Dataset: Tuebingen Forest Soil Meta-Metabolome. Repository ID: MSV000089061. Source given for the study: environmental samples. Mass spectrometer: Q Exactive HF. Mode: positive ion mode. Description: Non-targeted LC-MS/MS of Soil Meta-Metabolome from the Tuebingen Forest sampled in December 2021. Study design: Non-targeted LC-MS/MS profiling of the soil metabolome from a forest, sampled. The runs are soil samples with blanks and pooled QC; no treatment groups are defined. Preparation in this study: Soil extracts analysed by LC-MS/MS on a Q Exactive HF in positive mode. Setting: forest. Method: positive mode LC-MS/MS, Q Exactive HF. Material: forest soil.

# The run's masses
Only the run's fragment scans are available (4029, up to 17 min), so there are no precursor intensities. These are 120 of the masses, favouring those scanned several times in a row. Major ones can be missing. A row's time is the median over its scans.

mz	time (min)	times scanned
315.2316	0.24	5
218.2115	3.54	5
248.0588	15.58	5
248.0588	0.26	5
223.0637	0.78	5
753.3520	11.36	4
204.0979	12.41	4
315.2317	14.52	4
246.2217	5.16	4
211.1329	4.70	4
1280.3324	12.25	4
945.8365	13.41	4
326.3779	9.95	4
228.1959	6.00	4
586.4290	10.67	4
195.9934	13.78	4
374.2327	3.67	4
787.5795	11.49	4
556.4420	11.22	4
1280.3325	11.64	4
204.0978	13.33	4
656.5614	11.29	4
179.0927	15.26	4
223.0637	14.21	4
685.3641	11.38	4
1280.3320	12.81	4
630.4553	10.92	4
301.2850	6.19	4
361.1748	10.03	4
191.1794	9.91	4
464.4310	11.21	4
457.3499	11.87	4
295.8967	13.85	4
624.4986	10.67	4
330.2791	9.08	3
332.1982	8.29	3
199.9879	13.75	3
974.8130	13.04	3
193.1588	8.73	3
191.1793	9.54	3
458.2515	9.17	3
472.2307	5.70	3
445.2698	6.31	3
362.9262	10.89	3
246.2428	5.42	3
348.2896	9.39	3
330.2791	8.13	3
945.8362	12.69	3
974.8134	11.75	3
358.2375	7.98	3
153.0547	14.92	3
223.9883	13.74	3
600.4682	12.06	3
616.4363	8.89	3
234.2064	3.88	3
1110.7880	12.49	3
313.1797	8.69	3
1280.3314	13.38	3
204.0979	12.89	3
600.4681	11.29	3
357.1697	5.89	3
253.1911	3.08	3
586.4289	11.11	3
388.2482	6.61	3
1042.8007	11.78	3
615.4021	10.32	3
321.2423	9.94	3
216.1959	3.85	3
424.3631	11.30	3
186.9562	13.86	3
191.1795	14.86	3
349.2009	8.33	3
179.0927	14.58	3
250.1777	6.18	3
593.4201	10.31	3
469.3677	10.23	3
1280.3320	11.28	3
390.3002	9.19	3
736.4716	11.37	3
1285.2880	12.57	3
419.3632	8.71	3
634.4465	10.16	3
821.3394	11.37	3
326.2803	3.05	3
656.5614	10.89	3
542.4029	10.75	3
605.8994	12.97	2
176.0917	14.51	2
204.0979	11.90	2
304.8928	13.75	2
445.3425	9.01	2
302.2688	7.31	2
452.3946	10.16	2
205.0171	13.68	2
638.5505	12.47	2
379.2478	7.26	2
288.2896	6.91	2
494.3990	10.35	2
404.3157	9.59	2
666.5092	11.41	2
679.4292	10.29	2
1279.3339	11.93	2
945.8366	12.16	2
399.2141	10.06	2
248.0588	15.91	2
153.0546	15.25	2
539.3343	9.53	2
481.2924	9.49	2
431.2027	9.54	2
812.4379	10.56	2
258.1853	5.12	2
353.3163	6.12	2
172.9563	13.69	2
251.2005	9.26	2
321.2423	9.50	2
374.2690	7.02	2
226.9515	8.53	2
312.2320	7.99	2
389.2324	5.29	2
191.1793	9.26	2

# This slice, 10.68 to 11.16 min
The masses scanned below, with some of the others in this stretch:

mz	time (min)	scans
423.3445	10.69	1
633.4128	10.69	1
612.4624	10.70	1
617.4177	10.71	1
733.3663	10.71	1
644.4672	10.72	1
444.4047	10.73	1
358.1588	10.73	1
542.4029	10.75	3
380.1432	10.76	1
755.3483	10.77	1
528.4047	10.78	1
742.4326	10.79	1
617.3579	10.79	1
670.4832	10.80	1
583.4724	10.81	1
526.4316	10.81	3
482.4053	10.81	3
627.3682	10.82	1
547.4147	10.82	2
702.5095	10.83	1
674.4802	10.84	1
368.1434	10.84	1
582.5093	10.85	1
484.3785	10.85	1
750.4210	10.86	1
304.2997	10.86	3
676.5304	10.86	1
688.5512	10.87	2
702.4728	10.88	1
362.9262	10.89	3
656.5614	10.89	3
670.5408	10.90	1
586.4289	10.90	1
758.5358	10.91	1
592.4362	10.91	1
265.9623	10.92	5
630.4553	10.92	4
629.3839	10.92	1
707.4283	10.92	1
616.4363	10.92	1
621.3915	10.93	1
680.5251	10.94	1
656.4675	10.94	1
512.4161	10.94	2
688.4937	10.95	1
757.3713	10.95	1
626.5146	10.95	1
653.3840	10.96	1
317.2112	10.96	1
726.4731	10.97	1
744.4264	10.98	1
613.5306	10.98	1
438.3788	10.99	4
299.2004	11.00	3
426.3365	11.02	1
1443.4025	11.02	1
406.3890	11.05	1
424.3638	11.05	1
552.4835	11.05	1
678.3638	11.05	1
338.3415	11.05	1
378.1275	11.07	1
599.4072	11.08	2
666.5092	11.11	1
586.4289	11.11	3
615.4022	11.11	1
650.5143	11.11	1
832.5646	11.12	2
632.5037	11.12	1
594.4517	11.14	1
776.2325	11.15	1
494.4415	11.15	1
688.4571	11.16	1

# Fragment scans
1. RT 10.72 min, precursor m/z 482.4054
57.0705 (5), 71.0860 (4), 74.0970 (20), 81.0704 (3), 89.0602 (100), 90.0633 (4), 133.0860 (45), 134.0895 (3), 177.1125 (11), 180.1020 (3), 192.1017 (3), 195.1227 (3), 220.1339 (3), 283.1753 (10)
The ion is C25H56NO7+. Confidence 0.95.
Peak formulas, by exact mass: 57.0705: C4H9+; 283.1753: C12H27O7+

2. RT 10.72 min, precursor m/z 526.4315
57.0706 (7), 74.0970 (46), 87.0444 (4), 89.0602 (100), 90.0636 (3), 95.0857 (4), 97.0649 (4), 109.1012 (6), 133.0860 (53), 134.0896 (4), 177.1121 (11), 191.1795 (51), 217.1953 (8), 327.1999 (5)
Ion formula probably C27H60NO8+. Confidence 0.62.
Peak formulas, by exact mass: 57.0706: C4H9+; 95.0857: C7H11+; 109.1012: C8H13+; 191.1795: C14H23+; 217.1953: C16H25+

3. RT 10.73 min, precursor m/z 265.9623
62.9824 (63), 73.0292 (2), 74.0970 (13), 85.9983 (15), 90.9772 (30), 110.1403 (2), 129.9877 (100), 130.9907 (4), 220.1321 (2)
Likely inorganic or metal-containing ion. Confidence 0.80.

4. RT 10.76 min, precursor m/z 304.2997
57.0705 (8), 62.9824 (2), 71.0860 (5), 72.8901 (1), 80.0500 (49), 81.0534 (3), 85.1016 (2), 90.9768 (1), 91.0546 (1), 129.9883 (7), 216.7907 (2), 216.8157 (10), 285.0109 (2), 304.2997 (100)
[M]+ of C21H38N: Cetylpyridinium, CCCCCCCCCCCCCCCC[n+]1ccccc1, or an isomer much like it. Confidence 0.91. Class: Pyridines and derivatives.
Peak formulas, by exact mass: 57.0705: C4H9+; 71.0860: C5H11+; 80.0500: C5H6N+; 85.1016: C6H13+; 304.2997: C21H38N+ precursor

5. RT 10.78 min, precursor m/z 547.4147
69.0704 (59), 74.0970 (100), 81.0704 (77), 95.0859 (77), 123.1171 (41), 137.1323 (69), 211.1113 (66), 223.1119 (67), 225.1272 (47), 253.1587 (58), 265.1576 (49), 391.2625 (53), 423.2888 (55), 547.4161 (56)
Ion formula probably C37H55O3+. Confidence 0.77.
Peak formulas, by exact mass: 69.0704: C5H9+; 81.0704: C6H9+; 95.0859: C7H11+; 123.1171: C9H15+; 137.1323: C10H17+; 211.1113: C15H15O+; 223.1119: C16H15O+; 225.1272: C16H17O+; 253.1587: C18H21O+; 547.4161: C37H55O3+ precursor

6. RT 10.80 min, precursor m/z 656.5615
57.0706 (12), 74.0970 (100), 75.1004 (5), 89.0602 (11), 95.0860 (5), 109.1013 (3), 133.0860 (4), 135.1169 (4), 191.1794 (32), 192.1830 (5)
Tentative formulas, best first: C42H74NO4+, score 0.83. Assuming C42H74NO4+: fragments: 191.1794 C14H23+, 95.0860 C7H11+, 57.0706 C4H9+.

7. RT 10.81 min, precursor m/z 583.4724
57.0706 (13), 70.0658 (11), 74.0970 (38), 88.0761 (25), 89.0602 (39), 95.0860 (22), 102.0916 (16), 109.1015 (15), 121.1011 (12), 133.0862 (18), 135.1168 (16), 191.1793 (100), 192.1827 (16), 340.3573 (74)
Small ions: 135.1168 C10H15+, 109.1015 C8H13+, 102.0916 C5H12NO+, 95.0860 C7H11+, 89.0602 C4H9O2+, 88.0761 C4H10NO+, 74.0970 C4H12N+, 70.0658 C4H8N+.

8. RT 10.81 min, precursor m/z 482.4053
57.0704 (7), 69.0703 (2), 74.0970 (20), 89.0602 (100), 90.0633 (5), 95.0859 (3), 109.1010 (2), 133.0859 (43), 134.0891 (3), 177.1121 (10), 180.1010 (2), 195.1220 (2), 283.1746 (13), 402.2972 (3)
Ion C25H56NO7+, likely [M+NH4]+ of C25H52O7; structure open. Confidence 0.92.
Possible structures for C25H52O7 [M+NH4]+ (probability): 21% CCCCCCCCCCCCCOCCOCCOCCOCCOCCOCCO; 12% CCCCCCCCCCCC(C)OCCOCCOCCOCCOCCOCCO (in silico); 3% CC(C)CCCCCCCCCCOCCOCCOCCOCCOCCOCCO; 64% not listed
Peak formulas, by exact mass: 57.0704: C4H9+

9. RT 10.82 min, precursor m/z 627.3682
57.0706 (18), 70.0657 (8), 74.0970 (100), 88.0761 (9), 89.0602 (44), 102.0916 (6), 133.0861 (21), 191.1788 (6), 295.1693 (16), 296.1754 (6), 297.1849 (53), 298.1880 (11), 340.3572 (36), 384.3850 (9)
Small ions: 102.0916 C5H12NO+, 89.0602 C4H9O2+, 88.0761 C4H10NO+, 74.0970 C4H12N+, 70.0657 C4H8N+.

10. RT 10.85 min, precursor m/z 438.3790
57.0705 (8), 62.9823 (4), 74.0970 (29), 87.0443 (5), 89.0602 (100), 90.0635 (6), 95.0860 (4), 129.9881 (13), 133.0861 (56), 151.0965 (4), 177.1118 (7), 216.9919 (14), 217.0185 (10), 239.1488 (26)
The ion is C23H52NO6+. Confidence 0.97. Class: Organooxygen compounds.
Peak formulas, by exact mass: 57.0705: C4H9+; 87.0443: C4H7O2+; 151.0965: C6H15O4+; 239.1488: C10H23O6+

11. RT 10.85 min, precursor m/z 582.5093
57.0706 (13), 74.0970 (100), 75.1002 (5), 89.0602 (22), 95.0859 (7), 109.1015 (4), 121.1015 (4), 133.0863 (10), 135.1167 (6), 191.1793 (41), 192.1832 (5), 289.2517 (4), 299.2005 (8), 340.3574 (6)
Ion formula probably C35H68NO5+. Confidence 0.59.
Peak formulas, by exact mass: 57.0706: C4H9+; 95.0859: C7H11+; 109.1015: C8H13+; 135.1167: C10H15+; 191.1793: C14H23+; 299.2005: C20H27O2+; 340.3574: C22H46NO+

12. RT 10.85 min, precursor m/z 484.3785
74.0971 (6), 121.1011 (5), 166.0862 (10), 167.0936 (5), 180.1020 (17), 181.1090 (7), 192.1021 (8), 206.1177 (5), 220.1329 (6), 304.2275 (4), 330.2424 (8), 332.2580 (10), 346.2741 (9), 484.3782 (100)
Ion formula probably C31H50NO3+. Confidence 0.82.
Peak formulas, by exact mass: 74.0971: C4H12N+; 166.0862: C9H12NO2+; 167.0936: C9H13NO2+•; 180.1020: C10H14NO2+; 192.1021: C11H14NO2+; 206.1177: C12H16NO2+; 220.1329: C13H18NO2+; 304.2275: C19H30NO2+; 346.2741: C22H36NO2+; 484.3782: C31H50NO3+ precursor

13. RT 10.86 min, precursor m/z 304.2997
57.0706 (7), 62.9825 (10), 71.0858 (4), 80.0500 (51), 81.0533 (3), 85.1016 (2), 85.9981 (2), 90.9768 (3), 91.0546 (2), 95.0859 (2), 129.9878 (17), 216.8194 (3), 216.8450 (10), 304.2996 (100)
[M]+ of C21H38N: Cetylpyridinium, CCCCCCCCCCCCCCCC[n+]1ccccc1, or an isomer much like it. Confidence 0.91.
Peak formulas, by exact mass: 57.0706: C4H9+; 71.0858: C5H11+; 80.0500: C5H6N+; 91.0546: C7H7+; 304.2996: C21H38N+ precursor

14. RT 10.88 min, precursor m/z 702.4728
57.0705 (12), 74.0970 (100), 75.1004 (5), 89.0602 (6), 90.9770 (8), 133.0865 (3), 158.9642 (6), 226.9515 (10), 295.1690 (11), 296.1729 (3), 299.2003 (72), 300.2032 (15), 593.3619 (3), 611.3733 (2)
Small ions: 89.0602 C4H9O2+, 74.0970 C4H12N+.

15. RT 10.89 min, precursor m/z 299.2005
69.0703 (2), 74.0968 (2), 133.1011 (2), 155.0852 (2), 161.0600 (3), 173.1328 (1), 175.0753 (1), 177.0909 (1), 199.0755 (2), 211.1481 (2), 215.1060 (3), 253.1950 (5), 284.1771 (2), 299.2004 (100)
The ion is C20H27O2+. Confidence 1.00.
Peak formulas, by exact mass: 69.0703: C5H9+; 155.0852: C12H11+; 161.0600: C10H9O2+; 173.1328: C13H17+; 175.0753: C11H11O2+; 177.0909: C11H13O2+; 199.0755: C13H11O2+; 211.1481: C16H19+; 253.1950: C19H25+; 284.1771: C19H24O2+•; 299.2004: C20H27O2+ precursor

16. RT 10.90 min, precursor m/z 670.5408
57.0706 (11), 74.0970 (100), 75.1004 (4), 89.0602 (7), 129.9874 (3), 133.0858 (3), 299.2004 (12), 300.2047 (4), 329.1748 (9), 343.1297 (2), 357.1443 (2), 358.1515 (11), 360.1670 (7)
Small ions: 89.0602 C4H9O2+, 74.0970 C4H12N+.

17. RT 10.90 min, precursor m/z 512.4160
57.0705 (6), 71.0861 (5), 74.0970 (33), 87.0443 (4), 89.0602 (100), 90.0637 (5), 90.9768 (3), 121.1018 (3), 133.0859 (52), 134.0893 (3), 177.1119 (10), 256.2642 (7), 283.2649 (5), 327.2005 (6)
The ion is C26H58NO8+. Confidence 0.95.
Peak formulas, by exact mass: 57.0705: C4H9+; 71.0861: C5H11+; 89.0602: C4H9O2+; 177.1119: C8H17O4+; 256.2642: C16H34NO+

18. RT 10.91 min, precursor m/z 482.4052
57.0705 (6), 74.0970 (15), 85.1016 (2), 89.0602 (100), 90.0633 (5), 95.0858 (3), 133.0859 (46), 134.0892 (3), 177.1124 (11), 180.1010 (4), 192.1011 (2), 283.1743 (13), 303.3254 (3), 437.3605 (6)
Ion C25H56NO7+, likely [M+NH4]+ of C25H52O7; structure open. Confidence 0.92. Class: Organooxygen compounds.
Possible structures for C25H52O7 [M+NH4]+ (probability): 21% CCCCCCCCCCCCCOCCOCCOCCOCCOCCOCCO; 12% CCCCCCCCCCCC(C)OCCOCCOCCOCCOCCOCCO (in silico); 3% CC(C)CCCCCCCCCCOCCOCCOCCOCCOCCOCCO; 64% not listed
Peak formulas, by exact mass: 57.0705: C4H9+

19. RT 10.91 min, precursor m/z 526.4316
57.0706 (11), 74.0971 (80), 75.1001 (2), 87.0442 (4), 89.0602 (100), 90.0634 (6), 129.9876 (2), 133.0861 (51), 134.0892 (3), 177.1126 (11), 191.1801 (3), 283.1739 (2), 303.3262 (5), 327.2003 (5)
The ion is C27H60NO8+. Confidence 0.91.
Peak formulas, by exact mass: 57.0706: C4H9+

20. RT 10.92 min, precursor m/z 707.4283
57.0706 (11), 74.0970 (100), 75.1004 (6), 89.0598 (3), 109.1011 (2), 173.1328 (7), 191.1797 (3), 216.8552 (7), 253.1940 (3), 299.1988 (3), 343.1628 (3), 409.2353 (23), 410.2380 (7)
Small ions: 173.1328 C13H17+, 74.0970 C4H12N+.

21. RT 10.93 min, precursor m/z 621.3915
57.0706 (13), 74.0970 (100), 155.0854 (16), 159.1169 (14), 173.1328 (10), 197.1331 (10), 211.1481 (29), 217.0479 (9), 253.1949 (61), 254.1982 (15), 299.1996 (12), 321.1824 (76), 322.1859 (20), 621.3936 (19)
Small ions: 173.1328 C13H17+, 159.1169 C12H15+, 155.0854 C12H11+, 74.0970 C4H12N+.

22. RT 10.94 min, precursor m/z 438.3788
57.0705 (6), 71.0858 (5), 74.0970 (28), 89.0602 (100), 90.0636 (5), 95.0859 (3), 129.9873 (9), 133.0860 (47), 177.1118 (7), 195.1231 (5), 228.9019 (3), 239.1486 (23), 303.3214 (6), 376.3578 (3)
The ion is C23H52NO6+. Confidence 0.97. Class: Organooxygen compounds.
Peak formulas, by exact mass: 57.0705: C4H9+; 71.0858: C5H11+; 195.1231: C8H19O5+; 239.1486: C10H23O6+

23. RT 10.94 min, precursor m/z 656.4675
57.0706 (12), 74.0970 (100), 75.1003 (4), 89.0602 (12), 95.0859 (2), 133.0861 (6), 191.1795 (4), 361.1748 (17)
Small ions: 89.0602 C4H9O2+, 74.0970 C4H12N+.

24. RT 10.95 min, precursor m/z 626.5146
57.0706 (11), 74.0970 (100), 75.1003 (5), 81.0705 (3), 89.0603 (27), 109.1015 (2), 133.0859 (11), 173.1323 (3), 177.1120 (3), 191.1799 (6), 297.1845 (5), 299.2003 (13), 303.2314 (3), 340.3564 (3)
The ion is C40H68NO4+. Confidence 0.96.
Peak formulas, by exact mass: 57.0706: C4H9+; 191.1799: C14H23+; 299.2003: C20H27O2+

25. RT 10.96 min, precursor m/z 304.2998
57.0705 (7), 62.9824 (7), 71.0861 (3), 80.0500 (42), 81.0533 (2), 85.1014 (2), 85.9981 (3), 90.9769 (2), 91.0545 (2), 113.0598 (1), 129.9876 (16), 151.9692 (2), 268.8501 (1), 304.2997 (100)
[M]+ of C21H38N: Cetylpyridinium, CCCCCCCCCCCCCCCC[n+]1ccccc1, or an isomer much like it. Confidence 0.92.
Peak formulas, by exact mass: 57.0705: C4H9+; 71.0861: C5H11+; 80.0500: C5H6N+; 85.1014: C6H13+; 304.2997: C21H38N+ precursor

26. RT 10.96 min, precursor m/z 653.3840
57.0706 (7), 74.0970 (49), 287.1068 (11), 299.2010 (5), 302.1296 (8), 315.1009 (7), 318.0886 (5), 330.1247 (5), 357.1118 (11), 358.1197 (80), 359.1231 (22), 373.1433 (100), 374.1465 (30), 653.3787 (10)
Small ions: 74.0970 C4H12N+.

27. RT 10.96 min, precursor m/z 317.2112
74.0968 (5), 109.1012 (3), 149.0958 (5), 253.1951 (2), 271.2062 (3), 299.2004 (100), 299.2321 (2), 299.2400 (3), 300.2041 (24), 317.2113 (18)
Ion C20H29O3+, likely [M+H]+ of C20H28O3; structure open. Confidence 0.89.
Peak formulas, by exact mass: 149.0958: C10H13O+; 299.2004: C20H27O2+; 317.2113: C20H29O3+ precursor

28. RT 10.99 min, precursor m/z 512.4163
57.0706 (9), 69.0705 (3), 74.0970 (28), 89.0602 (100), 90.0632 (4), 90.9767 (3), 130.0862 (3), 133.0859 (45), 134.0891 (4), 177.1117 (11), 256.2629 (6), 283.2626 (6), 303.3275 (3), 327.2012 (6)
The ion is C26H58NO8+. Confidence 0.95.
Peak formulas, by exact mass: 57.0706: C4H9+; 89.0602: C4H9O2+; 177.1117: C8H17O4+; 327.2012: C14H31O8+

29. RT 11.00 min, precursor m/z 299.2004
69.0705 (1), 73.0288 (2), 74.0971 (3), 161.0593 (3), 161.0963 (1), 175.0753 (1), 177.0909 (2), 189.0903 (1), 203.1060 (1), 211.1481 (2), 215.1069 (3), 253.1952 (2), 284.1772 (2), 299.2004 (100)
The ion is C20H27O2+. Confidence 0.99.
Peak formulas, by exact mass: 69.0705: C5H9+; 73.0288: C3H5O2+; 161.0593: C10H9O2+; 161.0963: C11H13O+; 175.0753: C11H11O2+; 177.0909: C11H13O2+; 211.1481: C16H19+; 215.1069: C14H15O2+; 253.1952: C19H25+; 284.1772: C19H24O2+•; 299.2004: C20H27O2+ precursor

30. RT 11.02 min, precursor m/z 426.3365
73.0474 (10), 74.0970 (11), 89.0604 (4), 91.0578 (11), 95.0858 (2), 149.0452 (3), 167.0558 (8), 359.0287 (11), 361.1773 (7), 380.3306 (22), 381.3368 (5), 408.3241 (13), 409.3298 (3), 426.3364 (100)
Ion formula probably C28H44NO2+.

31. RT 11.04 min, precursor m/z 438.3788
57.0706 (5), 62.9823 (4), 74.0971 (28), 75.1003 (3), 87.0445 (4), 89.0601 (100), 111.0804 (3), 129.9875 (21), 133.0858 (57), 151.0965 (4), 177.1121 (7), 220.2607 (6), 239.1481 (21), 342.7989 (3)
The ion is C23H52NO6+. Confidence 0.97.
Peak formulas, by exact mass: 57.0706: C4H9+; 151.0965: C6H15O4+

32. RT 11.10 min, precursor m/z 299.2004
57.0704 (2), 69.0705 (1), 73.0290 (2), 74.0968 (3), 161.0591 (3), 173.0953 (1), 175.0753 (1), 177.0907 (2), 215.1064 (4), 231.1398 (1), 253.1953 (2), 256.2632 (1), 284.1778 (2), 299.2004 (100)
The ion is C20H27O2+. Confidence 0.99.
Peak formulas, by exact mass: 57.0704: C4H9+; 69.0705: C5H9+; 73.0290: C3H5O2+; 161.0591: C10H9O2+; 175.0753: C11H11O2+; 177.0907: C11H13O2+; 215.1064: C14H15O2+; 253.1953: C19H25+; 284.1778: C19H24O2+•; 299.2004: C20H27O2+ precursor

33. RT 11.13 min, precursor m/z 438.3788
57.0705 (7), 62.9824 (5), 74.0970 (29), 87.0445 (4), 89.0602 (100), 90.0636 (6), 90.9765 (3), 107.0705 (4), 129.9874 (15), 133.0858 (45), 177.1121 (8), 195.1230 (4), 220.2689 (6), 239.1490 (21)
The ion is C23H52NO6+. Confidence 0.97.
Peak formulas, by exact mass: 57.0705: C4H9+; 87.0445: C4H7O2+; 195.1230: C8H19O5+; 239.1490: C10H23O6+

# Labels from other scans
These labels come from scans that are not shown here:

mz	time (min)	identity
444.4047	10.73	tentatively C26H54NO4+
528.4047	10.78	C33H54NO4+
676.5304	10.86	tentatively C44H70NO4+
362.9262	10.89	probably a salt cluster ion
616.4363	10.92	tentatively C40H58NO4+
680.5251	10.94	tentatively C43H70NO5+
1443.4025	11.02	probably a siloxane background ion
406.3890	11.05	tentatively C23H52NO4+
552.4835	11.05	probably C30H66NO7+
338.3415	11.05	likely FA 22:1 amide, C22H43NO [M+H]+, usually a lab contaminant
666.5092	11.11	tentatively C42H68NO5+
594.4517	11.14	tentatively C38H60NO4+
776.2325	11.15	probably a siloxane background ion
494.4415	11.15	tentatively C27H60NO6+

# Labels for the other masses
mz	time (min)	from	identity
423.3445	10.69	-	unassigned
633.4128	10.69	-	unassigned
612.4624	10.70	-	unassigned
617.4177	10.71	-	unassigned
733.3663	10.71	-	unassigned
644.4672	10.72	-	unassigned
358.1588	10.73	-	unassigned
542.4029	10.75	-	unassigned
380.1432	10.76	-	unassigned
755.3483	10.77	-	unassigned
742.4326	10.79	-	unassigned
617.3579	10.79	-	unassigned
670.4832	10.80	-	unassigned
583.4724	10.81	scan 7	unassigned
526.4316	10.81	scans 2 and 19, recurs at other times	tentatively C27H60NO8+ (perhaps background, or a peak's tail)
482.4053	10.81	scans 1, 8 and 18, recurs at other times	probably C25H52O7 [M+NH4]+ (perhaps background, or a peak's tail)
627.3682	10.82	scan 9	unassigned
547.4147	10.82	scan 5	tentatively C37H55O3+
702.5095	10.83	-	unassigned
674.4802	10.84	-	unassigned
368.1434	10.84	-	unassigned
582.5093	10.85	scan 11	tentatively C35H68NO5+
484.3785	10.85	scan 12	tentatively C31H50NO3+
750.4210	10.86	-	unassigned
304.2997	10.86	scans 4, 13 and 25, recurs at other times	Cetylpyridinium or an isomer, C21H38N [M]+, usually a lab contaminant (perhaps background, or a peak's tail)
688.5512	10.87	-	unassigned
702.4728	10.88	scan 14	unassigned
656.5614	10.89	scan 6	unassigned
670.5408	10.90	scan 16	unassigned
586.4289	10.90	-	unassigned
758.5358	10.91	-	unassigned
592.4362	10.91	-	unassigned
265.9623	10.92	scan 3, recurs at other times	probably an inorganic or metal-containing ion (perhaps background, or a peak's tail)
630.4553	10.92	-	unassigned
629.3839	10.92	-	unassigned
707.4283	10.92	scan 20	unassigned
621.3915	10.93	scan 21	unassigned
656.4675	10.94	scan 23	unassigned
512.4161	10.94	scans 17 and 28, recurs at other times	C26H58NO8+ (perhaps background, or a peak's tail)
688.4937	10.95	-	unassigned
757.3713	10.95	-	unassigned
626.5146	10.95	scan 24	C40H68NO4+
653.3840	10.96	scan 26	unassigned
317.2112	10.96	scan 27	probably C20H28O3 [M+H]+
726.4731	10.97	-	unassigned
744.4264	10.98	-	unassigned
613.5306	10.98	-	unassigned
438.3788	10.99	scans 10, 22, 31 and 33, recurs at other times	C23H52NO6+ (perhaps background, or a peak's tail)
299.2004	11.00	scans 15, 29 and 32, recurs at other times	C20H27O2+ (perhaps background, or a peak's tail)
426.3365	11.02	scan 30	tentatively C28H44NO2+
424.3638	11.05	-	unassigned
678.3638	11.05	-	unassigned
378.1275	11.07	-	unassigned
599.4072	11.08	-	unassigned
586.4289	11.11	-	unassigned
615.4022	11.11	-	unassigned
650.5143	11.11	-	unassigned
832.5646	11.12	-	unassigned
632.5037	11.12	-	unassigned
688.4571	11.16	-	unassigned